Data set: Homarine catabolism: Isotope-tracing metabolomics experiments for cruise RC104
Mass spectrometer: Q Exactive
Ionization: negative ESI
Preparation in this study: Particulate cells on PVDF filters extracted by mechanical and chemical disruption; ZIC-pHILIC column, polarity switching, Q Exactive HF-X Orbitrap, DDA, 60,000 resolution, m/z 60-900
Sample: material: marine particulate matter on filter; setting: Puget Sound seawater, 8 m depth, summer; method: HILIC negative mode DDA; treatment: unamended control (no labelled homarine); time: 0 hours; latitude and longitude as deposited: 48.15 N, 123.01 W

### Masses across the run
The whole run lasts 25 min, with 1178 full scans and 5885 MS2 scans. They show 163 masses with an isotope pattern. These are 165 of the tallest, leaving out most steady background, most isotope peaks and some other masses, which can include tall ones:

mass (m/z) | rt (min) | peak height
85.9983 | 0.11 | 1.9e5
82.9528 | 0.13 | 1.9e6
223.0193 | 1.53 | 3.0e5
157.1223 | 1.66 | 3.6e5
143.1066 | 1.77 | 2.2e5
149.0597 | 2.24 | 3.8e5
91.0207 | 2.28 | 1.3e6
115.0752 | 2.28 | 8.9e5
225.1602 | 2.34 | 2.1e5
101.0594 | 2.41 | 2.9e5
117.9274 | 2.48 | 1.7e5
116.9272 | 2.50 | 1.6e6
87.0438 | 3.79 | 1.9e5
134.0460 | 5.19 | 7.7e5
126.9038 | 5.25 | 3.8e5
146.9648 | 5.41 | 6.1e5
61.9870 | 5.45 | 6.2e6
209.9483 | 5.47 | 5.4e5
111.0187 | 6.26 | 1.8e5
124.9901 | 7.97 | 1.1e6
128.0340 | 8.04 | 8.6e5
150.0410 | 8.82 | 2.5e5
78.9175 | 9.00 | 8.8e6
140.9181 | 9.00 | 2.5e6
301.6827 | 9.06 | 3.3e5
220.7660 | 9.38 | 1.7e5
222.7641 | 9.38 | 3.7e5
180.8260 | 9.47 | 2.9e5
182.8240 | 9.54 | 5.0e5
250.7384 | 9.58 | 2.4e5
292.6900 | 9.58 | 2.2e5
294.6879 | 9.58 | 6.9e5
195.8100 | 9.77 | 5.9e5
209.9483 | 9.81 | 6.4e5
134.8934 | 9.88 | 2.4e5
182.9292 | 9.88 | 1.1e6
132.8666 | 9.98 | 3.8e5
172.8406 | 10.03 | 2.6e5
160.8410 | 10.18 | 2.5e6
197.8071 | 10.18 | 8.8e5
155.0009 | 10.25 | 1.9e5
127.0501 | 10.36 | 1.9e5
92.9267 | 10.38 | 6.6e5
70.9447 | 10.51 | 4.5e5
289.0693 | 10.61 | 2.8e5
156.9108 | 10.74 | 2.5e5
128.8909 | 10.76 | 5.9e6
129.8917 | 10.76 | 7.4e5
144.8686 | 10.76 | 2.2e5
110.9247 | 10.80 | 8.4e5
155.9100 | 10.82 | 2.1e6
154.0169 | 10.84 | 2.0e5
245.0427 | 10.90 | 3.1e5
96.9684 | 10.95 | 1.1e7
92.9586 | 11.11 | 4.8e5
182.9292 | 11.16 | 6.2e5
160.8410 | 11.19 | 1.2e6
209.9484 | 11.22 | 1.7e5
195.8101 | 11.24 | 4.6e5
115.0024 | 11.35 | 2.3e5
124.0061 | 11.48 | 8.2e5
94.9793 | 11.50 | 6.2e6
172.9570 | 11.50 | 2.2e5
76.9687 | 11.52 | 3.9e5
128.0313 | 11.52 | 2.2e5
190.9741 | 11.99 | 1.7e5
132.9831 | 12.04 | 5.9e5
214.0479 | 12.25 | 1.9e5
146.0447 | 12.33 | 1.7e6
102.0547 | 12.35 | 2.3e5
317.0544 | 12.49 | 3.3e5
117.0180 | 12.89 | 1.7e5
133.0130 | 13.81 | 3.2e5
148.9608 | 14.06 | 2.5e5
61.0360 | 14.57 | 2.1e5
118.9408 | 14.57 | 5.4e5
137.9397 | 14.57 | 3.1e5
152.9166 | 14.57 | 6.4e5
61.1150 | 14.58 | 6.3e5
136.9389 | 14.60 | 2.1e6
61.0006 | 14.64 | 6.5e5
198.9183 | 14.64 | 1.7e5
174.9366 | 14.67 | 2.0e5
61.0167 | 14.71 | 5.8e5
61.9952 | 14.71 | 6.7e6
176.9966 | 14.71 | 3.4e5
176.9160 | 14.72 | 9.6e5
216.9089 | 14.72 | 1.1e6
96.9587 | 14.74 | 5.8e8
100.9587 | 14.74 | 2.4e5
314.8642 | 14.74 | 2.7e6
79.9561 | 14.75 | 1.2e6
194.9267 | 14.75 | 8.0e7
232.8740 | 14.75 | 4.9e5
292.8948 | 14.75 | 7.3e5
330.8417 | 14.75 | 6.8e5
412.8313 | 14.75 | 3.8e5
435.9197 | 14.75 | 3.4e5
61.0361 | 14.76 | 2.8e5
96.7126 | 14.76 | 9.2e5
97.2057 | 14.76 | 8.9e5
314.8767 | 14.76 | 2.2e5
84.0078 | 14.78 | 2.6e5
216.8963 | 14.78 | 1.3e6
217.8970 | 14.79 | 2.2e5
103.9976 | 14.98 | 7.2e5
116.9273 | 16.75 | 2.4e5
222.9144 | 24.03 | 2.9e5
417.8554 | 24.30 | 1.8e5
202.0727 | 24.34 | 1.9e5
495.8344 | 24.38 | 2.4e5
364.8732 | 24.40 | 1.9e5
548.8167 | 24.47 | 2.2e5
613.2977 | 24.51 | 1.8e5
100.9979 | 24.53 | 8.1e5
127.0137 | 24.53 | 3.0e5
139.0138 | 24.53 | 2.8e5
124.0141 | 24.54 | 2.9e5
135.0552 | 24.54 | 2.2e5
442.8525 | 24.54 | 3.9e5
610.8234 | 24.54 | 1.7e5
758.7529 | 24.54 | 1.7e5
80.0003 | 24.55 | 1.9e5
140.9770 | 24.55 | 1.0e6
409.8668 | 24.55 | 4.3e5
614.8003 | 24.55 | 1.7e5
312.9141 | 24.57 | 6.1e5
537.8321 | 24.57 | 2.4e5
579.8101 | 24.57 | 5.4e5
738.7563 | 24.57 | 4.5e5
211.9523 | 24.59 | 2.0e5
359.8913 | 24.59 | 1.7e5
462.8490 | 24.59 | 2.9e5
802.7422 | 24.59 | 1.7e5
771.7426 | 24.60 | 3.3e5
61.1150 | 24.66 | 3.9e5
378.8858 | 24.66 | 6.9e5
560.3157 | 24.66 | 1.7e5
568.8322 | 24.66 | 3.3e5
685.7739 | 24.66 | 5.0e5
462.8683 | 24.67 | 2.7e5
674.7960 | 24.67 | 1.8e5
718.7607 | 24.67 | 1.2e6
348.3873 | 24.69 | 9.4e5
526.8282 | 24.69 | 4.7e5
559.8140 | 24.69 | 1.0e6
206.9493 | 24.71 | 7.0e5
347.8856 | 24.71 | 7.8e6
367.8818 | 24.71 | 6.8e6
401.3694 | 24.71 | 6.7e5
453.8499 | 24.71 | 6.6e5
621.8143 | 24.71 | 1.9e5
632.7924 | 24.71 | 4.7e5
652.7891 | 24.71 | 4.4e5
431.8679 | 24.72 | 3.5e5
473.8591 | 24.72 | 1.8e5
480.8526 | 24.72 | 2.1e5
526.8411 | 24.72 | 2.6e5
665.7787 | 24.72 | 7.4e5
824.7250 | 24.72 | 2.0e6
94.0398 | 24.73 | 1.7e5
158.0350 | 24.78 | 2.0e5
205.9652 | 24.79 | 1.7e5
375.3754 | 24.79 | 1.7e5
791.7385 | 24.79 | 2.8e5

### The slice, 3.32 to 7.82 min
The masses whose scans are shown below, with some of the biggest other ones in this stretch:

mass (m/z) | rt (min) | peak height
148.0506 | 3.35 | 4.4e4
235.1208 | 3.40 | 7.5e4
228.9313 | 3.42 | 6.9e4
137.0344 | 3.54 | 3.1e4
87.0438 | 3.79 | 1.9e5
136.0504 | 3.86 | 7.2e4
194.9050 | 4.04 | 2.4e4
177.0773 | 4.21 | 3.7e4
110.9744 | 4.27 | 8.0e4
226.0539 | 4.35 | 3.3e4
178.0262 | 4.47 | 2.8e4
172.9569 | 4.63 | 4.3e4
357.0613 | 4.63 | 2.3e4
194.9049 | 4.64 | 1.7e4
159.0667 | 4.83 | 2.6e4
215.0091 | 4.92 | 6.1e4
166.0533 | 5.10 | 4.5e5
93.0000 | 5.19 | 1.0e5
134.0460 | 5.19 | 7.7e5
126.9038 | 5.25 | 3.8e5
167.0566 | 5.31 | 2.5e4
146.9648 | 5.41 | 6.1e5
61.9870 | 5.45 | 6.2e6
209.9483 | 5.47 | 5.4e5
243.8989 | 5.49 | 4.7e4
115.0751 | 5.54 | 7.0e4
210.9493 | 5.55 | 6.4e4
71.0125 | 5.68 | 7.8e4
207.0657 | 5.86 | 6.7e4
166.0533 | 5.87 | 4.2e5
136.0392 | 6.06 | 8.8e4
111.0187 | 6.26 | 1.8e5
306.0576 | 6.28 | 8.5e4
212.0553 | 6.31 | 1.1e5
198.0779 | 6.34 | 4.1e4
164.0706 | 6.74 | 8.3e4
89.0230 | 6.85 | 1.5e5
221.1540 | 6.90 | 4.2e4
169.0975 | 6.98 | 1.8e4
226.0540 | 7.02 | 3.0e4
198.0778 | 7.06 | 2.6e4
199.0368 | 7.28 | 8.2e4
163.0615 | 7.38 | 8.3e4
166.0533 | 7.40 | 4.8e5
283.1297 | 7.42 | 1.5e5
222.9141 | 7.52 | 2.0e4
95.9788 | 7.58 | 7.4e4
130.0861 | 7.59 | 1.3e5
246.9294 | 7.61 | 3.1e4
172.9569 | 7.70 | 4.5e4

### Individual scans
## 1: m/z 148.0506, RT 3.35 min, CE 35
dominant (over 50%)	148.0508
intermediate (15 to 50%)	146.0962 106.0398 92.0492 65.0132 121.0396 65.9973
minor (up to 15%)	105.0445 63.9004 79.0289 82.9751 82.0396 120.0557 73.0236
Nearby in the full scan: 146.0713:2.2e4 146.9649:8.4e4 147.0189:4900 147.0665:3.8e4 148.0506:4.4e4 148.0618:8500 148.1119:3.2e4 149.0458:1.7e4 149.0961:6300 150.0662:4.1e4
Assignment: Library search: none. No formula scored well. Precursor loses HCN to 121.0396, CO to 120.0557, C2H2O to 106.0398, HNCO to 105.0445.

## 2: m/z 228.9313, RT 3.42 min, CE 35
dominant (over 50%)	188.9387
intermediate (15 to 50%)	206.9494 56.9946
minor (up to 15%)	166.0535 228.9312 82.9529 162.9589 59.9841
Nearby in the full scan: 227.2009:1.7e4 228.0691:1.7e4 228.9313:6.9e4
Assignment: Likely inorganic or metal-containing ion. Estimated probability 0.80.

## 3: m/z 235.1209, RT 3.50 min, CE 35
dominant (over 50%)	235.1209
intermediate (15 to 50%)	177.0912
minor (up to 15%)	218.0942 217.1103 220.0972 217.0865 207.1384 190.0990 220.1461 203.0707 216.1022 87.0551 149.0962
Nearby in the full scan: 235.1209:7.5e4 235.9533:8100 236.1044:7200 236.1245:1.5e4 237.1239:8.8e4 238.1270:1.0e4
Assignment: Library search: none. No formula scored well. Precursor loses NH3 to 218.0942, H2O to 217.1103.

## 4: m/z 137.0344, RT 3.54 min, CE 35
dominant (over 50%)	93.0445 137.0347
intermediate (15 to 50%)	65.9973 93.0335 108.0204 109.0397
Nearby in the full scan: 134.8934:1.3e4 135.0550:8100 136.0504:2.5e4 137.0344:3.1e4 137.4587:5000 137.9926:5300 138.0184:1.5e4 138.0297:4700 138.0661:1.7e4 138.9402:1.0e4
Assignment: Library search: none. No formula scored well. Precursor loses CO to 109.0397, CO2 to 93.0445. Low-mass fragments fit 108.0204 C4H2N3O-.

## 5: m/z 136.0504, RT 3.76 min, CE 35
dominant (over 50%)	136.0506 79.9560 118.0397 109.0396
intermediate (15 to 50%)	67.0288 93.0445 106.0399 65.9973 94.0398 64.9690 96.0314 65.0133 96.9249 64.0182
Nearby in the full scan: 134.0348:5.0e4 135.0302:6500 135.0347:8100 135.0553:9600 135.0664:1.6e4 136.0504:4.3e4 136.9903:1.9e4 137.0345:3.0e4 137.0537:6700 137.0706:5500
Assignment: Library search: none. No formula scored well. Precursor loses H2O to 118.0397, HCN to 109.0396, CH2O to 106.0399, HNCO to 93.0445.

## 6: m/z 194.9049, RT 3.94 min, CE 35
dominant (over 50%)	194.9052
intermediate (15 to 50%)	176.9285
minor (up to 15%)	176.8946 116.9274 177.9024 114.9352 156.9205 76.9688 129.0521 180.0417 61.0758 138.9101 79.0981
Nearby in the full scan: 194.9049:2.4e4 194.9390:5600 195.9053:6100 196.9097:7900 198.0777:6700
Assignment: Likely inorganic or metal-containing ion. Estimated probability 0.80.

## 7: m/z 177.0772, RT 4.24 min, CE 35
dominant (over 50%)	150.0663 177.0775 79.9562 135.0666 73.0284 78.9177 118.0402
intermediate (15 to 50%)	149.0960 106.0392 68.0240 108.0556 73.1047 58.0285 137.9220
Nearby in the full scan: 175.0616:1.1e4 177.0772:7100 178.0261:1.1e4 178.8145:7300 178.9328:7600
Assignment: Tentative composition C8H9N4O-. Another ion of the same compound would help confirm this.

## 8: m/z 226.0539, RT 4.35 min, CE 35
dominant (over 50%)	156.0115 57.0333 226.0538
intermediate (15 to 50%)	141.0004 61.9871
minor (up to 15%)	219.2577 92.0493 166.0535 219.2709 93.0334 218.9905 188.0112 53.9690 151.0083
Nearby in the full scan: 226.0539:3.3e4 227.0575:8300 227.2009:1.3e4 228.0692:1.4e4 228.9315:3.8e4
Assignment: Tentative composition C10H12NO3S-. The call may need more than this one scan.

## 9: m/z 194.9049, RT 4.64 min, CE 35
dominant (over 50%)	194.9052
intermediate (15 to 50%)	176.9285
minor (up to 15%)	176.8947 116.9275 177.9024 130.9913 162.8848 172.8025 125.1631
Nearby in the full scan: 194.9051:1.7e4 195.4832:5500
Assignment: Likely inorganic or metal-containing ion. Estimated probability 0.80.

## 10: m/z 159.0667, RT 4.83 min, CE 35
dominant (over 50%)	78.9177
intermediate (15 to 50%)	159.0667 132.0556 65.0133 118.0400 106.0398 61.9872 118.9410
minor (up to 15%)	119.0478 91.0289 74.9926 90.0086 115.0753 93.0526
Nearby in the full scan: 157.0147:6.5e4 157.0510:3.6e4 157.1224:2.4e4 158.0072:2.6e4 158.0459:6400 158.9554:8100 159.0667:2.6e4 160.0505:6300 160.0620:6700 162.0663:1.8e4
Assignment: Tentative composition C8H7N4-. A better scan would help confirm this.

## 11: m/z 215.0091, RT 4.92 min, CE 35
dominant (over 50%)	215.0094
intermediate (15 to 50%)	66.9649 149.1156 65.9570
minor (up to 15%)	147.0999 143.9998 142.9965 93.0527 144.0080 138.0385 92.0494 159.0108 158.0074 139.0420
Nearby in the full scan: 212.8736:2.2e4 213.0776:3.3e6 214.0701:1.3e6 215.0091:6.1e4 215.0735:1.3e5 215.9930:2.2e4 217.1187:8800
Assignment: Tentative composition C10H3N2O4-. The call may need more than this one scan. The spectrum may be mixed.

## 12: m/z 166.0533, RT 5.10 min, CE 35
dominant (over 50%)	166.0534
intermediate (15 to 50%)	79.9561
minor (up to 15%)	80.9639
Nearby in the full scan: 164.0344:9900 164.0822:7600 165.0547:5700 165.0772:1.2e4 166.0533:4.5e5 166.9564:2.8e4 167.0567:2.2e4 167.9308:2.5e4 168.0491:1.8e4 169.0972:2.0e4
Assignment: Likely inorganic or metal-containing ion. A better scan would help confirm this. Estimated probability 0.78.

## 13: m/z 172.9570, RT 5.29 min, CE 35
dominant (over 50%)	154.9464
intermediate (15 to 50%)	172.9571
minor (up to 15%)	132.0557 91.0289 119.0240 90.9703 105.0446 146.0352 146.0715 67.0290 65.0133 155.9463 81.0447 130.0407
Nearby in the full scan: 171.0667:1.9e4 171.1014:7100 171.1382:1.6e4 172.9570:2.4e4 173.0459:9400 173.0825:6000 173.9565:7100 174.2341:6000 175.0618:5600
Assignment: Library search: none. Candidate ion formulas, none certain: C7H3Cl2O-, score 0.15. Precursor loses H2O to 154.9464.

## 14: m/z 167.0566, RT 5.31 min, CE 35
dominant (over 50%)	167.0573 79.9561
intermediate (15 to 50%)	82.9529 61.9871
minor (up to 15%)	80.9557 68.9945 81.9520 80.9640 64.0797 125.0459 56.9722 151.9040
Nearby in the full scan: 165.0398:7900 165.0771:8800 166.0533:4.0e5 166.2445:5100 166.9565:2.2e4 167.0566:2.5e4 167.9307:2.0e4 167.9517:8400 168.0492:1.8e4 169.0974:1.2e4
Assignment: Likely inorganic or metal-containing ion. Estimated probability 0.80.

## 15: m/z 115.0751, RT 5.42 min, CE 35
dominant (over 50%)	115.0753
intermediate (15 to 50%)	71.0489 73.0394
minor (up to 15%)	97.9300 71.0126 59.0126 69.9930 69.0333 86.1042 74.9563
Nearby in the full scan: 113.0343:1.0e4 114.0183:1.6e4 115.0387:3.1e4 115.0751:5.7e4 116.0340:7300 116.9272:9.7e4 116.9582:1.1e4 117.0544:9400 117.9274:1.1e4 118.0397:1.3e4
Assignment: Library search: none. No formula scored well. Precursor loses C2H6O to 69.0333, C4H8 to 59.0126.

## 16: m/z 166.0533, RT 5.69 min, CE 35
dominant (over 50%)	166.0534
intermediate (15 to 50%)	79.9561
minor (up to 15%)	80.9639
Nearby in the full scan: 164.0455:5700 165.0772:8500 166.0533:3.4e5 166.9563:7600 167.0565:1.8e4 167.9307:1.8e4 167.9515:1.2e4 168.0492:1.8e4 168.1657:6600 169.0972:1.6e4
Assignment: Likely inorganic or metal-containing ion. Estimated probability 0.80.

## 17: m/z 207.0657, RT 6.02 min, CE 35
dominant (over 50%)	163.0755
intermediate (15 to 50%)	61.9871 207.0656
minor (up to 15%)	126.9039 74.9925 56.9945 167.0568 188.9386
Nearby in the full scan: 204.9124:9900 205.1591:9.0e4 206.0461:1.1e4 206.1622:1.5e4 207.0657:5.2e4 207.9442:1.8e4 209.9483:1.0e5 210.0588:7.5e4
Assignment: Tentative composition C11H11O4-.

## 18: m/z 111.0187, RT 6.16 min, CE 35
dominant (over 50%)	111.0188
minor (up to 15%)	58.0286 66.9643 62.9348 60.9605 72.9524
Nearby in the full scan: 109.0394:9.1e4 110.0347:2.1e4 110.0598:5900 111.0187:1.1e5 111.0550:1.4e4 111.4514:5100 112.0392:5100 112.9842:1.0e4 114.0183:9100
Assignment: Likely inorganic or metal-containing ion. Estimated probability 0.65.

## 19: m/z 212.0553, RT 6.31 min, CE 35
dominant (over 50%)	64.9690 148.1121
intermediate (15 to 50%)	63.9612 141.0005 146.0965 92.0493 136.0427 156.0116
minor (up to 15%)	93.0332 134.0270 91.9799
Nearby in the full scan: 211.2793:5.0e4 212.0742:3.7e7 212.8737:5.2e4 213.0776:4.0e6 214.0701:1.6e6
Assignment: Tentative composition C9H10NO5-. The call may need more than this one scan. The spectrum may be mixed.

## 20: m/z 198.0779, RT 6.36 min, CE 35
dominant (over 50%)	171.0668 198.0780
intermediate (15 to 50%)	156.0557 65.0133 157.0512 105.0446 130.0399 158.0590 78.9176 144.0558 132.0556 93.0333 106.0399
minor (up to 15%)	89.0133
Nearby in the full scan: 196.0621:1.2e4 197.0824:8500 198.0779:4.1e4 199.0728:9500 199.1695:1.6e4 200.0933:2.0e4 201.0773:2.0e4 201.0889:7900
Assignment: Composition C10H8N5-; not identified further. A better scan would help confirm this.

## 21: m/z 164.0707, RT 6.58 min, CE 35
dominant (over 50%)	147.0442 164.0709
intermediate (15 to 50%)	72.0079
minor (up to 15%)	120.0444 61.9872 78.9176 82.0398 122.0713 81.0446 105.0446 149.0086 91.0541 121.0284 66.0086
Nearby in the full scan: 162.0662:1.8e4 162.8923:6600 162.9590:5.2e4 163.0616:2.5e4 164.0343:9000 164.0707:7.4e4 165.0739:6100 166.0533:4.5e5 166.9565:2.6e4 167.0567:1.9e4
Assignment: Composition C9H10NO2-; not identified further. A better scan would help confirm this.

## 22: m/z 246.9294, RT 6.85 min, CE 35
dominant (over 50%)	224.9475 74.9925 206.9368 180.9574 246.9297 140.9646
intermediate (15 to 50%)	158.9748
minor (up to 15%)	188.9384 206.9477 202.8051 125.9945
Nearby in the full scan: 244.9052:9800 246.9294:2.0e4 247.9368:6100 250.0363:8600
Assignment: Likely inorganic or metal-containing ion. Estimated probability 0.80.

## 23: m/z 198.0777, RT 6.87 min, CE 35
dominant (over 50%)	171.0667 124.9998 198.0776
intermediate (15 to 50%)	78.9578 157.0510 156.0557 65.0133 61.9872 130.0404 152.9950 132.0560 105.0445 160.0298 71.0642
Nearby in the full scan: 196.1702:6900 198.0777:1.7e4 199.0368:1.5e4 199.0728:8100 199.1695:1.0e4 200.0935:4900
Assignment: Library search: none. No formula scored well. Precursor loses HCN to 171.0667. Low-mass fragments fit 157.0510 C7H9O4-.

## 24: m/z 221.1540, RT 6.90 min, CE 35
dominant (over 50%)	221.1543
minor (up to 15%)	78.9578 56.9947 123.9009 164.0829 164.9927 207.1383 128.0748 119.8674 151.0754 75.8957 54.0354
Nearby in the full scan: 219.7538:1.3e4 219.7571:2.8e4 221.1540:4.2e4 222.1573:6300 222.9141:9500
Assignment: Tentative composition C14H21O2-. A better scan would help confirm this.

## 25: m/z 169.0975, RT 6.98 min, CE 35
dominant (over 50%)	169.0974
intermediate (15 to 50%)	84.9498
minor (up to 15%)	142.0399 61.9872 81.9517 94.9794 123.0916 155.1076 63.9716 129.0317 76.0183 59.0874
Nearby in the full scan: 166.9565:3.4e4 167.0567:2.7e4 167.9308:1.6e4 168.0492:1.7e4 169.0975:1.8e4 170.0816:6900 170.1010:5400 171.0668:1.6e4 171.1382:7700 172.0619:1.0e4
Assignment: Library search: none. No formula scored well. Precursor loses CH2O2 to 123.0916. Low-mass fragments fit 59.0874 C4H11-.

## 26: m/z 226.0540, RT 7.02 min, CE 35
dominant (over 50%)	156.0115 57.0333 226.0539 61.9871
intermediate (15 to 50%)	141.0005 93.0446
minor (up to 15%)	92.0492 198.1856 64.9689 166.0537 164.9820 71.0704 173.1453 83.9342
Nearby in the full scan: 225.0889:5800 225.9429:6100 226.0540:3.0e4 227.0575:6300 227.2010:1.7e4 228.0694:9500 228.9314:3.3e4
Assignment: Tentative composition C10H12NO3S-.

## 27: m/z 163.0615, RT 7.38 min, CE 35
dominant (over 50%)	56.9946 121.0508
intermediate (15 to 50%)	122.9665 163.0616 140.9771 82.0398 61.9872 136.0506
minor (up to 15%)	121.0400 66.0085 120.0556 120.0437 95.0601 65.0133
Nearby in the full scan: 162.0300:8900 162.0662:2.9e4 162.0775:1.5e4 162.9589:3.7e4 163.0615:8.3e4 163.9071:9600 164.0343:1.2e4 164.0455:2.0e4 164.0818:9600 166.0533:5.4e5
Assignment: Tentative composition C7H7N4O-. Another ion of the same compound would help confirm this.

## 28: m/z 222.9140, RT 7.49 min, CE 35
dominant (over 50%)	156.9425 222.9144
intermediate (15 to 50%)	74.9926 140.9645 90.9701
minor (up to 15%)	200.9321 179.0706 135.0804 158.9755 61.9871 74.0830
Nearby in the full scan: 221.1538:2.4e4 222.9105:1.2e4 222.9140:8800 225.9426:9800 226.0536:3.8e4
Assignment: Likely inorganic or metal-containing ion. Estimated probability 0.80. The spectrum may be mixed.

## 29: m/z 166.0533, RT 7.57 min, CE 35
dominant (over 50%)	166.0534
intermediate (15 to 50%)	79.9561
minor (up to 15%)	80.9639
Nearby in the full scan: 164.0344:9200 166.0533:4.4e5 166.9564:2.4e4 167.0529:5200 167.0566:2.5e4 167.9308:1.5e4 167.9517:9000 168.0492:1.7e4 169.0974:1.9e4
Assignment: Likely inorganic or metal-containing ion. A better scan would help confirm this. Estimated probability 0.78.

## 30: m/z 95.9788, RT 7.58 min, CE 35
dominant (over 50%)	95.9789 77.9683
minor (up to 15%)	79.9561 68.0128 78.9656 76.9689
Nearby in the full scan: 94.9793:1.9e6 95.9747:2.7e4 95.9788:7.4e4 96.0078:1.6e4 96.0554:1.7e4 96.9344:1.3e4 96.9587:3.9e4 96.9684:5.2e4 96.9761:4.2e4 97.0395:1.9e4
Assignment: Likely inorganic or metal-containing ion. Estimated probability 0.80. The spectrum may be mixed.

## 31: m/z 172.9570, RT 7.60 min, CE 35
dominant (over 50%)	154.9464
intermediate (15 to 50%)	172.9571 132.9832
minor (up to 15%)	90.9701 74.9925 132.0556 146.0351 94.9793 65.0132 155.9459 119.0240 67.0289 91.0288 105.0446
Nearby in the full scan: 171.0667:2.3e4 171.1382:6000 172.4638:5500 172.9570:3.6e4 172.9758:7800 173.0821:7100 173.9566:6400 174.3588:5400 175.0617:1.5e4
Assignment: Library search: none. Candidate ion formulas, none certain: C7H3Cl2O-, score 0.12. Precursor loses H2O to 154.9464.

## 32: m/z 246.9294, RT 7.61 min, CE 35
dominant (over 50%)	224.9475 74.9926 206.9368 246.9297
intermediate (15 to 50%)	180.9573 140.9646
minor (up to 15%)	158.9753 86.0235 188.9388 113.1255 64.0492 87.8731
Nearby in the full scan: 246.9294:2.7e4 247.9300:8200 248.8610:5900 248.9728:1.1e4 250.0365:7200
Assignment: Likely inorganic or metal-containing ion. Estimated probability 0.80.

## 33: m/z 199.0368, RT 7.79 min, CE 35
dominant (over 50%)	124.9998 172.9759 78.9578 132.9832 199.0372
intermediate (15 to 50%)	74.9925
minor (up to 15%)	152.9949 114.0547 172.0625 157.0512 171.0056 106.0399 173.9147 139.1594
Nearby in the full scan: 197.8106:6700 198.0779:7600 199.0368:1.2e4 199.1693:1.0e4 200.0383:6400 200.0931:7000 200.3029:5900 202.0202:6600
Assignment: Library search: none. No formula scored well. Precursor loses C2H6O to 152.9949.

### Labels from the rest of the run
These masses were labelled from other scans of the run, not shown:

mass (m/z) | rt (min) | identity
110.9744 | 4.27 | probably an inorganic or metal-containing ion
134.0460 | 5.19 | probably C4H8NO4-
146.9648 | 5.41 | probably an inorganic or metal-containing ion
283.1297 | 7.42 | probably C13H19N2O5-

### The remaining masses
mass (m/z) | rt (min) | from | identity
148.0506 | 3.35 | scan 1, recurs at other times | unassigned (perhaps background, or a peak's tail)
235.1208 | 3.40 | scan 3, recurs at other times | unassigned (perhaps background, or a peak's tail)
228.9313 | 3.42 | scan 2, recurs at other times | probably an inorganic or metal-containing ion (perhaps background, or a peak's tail)
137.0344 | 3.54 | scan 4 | unassigned
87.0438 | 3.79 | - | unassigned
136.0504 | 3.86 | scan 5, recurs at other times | unassigned (perhaps background, or a peak's tail)
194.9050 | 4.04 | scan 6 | probably an inorganic or metal-containing ion
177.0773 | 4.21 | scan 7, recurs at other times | tentatively C8H9N4O- (perhaps background, or a peak's tail)
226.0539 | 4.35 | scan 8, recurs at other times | tentatively C10H12NO3S- (perhaps background, or a peak's tail)
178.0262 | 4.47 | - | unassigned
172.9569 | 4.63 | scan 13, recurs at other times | unassigned (perhaps background, or a peak's tail)
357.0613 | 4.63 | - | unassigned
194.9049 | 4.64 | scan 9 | probably an inorganic or metal-containing ion
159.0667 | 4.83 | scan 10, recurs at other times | tentatively C8H7N4- (perhaps background, or a peak's tail)
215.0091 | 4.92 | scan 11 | tentatively C10H3N2O4- (the spectrum may be mixed)
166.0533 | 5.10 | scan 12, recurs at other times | probably an inorganic or metal-containing ion (perhaps background, or a peak's tail)
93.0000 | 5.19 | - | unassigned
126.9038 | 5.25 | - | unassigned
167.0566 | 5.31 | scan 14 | probably an inorganic or metal-containing ion
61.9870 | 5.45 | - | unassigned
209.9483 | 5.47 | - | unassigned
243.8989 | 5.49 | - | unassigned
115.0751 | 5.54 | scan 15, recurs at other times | unassigned (perhaps background, or a peak's tail)
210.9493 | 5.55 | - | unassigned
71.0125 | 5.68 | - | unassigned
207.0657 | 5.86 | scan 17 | tentatively C11H11O4-
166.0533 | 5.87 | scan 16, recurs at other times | probably an inorganic or metal-containing ion (perhaps background, or a peak's tail)
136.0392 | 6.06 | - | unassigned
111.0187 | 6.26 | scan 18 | probably an inorganic or metal-containing ion
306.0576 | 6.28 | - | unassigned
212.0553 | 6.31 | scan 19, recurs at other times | tentatively C9H10NO5- (the spectrum may be mixed) (perhaps background, or a peak's tail)
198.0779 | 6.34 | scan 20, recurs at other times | probably C10H8N5- (perhaps background, or a peak's tail)
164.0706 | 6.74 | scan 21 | probably C9H10NO2-
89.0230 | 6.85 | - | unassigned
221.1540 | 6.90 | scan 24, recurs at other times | tentatively C14H21O2- (perhaps background, or a peak's tail)
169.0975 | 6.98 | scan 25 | unassigned
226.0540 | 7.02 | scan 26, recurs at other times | tentatively C10H12NO3S- (perhaps background, or a peak's tail)
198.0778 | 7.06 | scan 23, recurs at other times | unassigned (perhaps background, or a peak's tail)
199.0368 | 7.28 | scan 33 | unassigned
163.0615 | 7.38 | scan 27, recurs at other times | tentatively C7H7N4O- (perhaps background, or a peak's tail)
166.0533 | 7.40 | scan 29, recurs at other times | probably an inorganic or metal-containing ion (perhaps background, or a peak's tail)
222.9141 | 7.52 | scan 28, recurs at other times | probably an inorganic or metal-containing ion (perhaps background, or a peak's tail)
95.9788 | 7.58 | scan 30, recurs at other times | probably an inorganic or metal-containing ion (perhaps background, or a peak's tail)
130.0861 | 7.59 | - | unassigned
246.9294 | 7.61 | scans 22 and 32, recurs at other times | probably an inorganic or metal-containing ion (perhaps background, or a peak's tail)
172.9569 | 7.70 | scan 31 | unassigned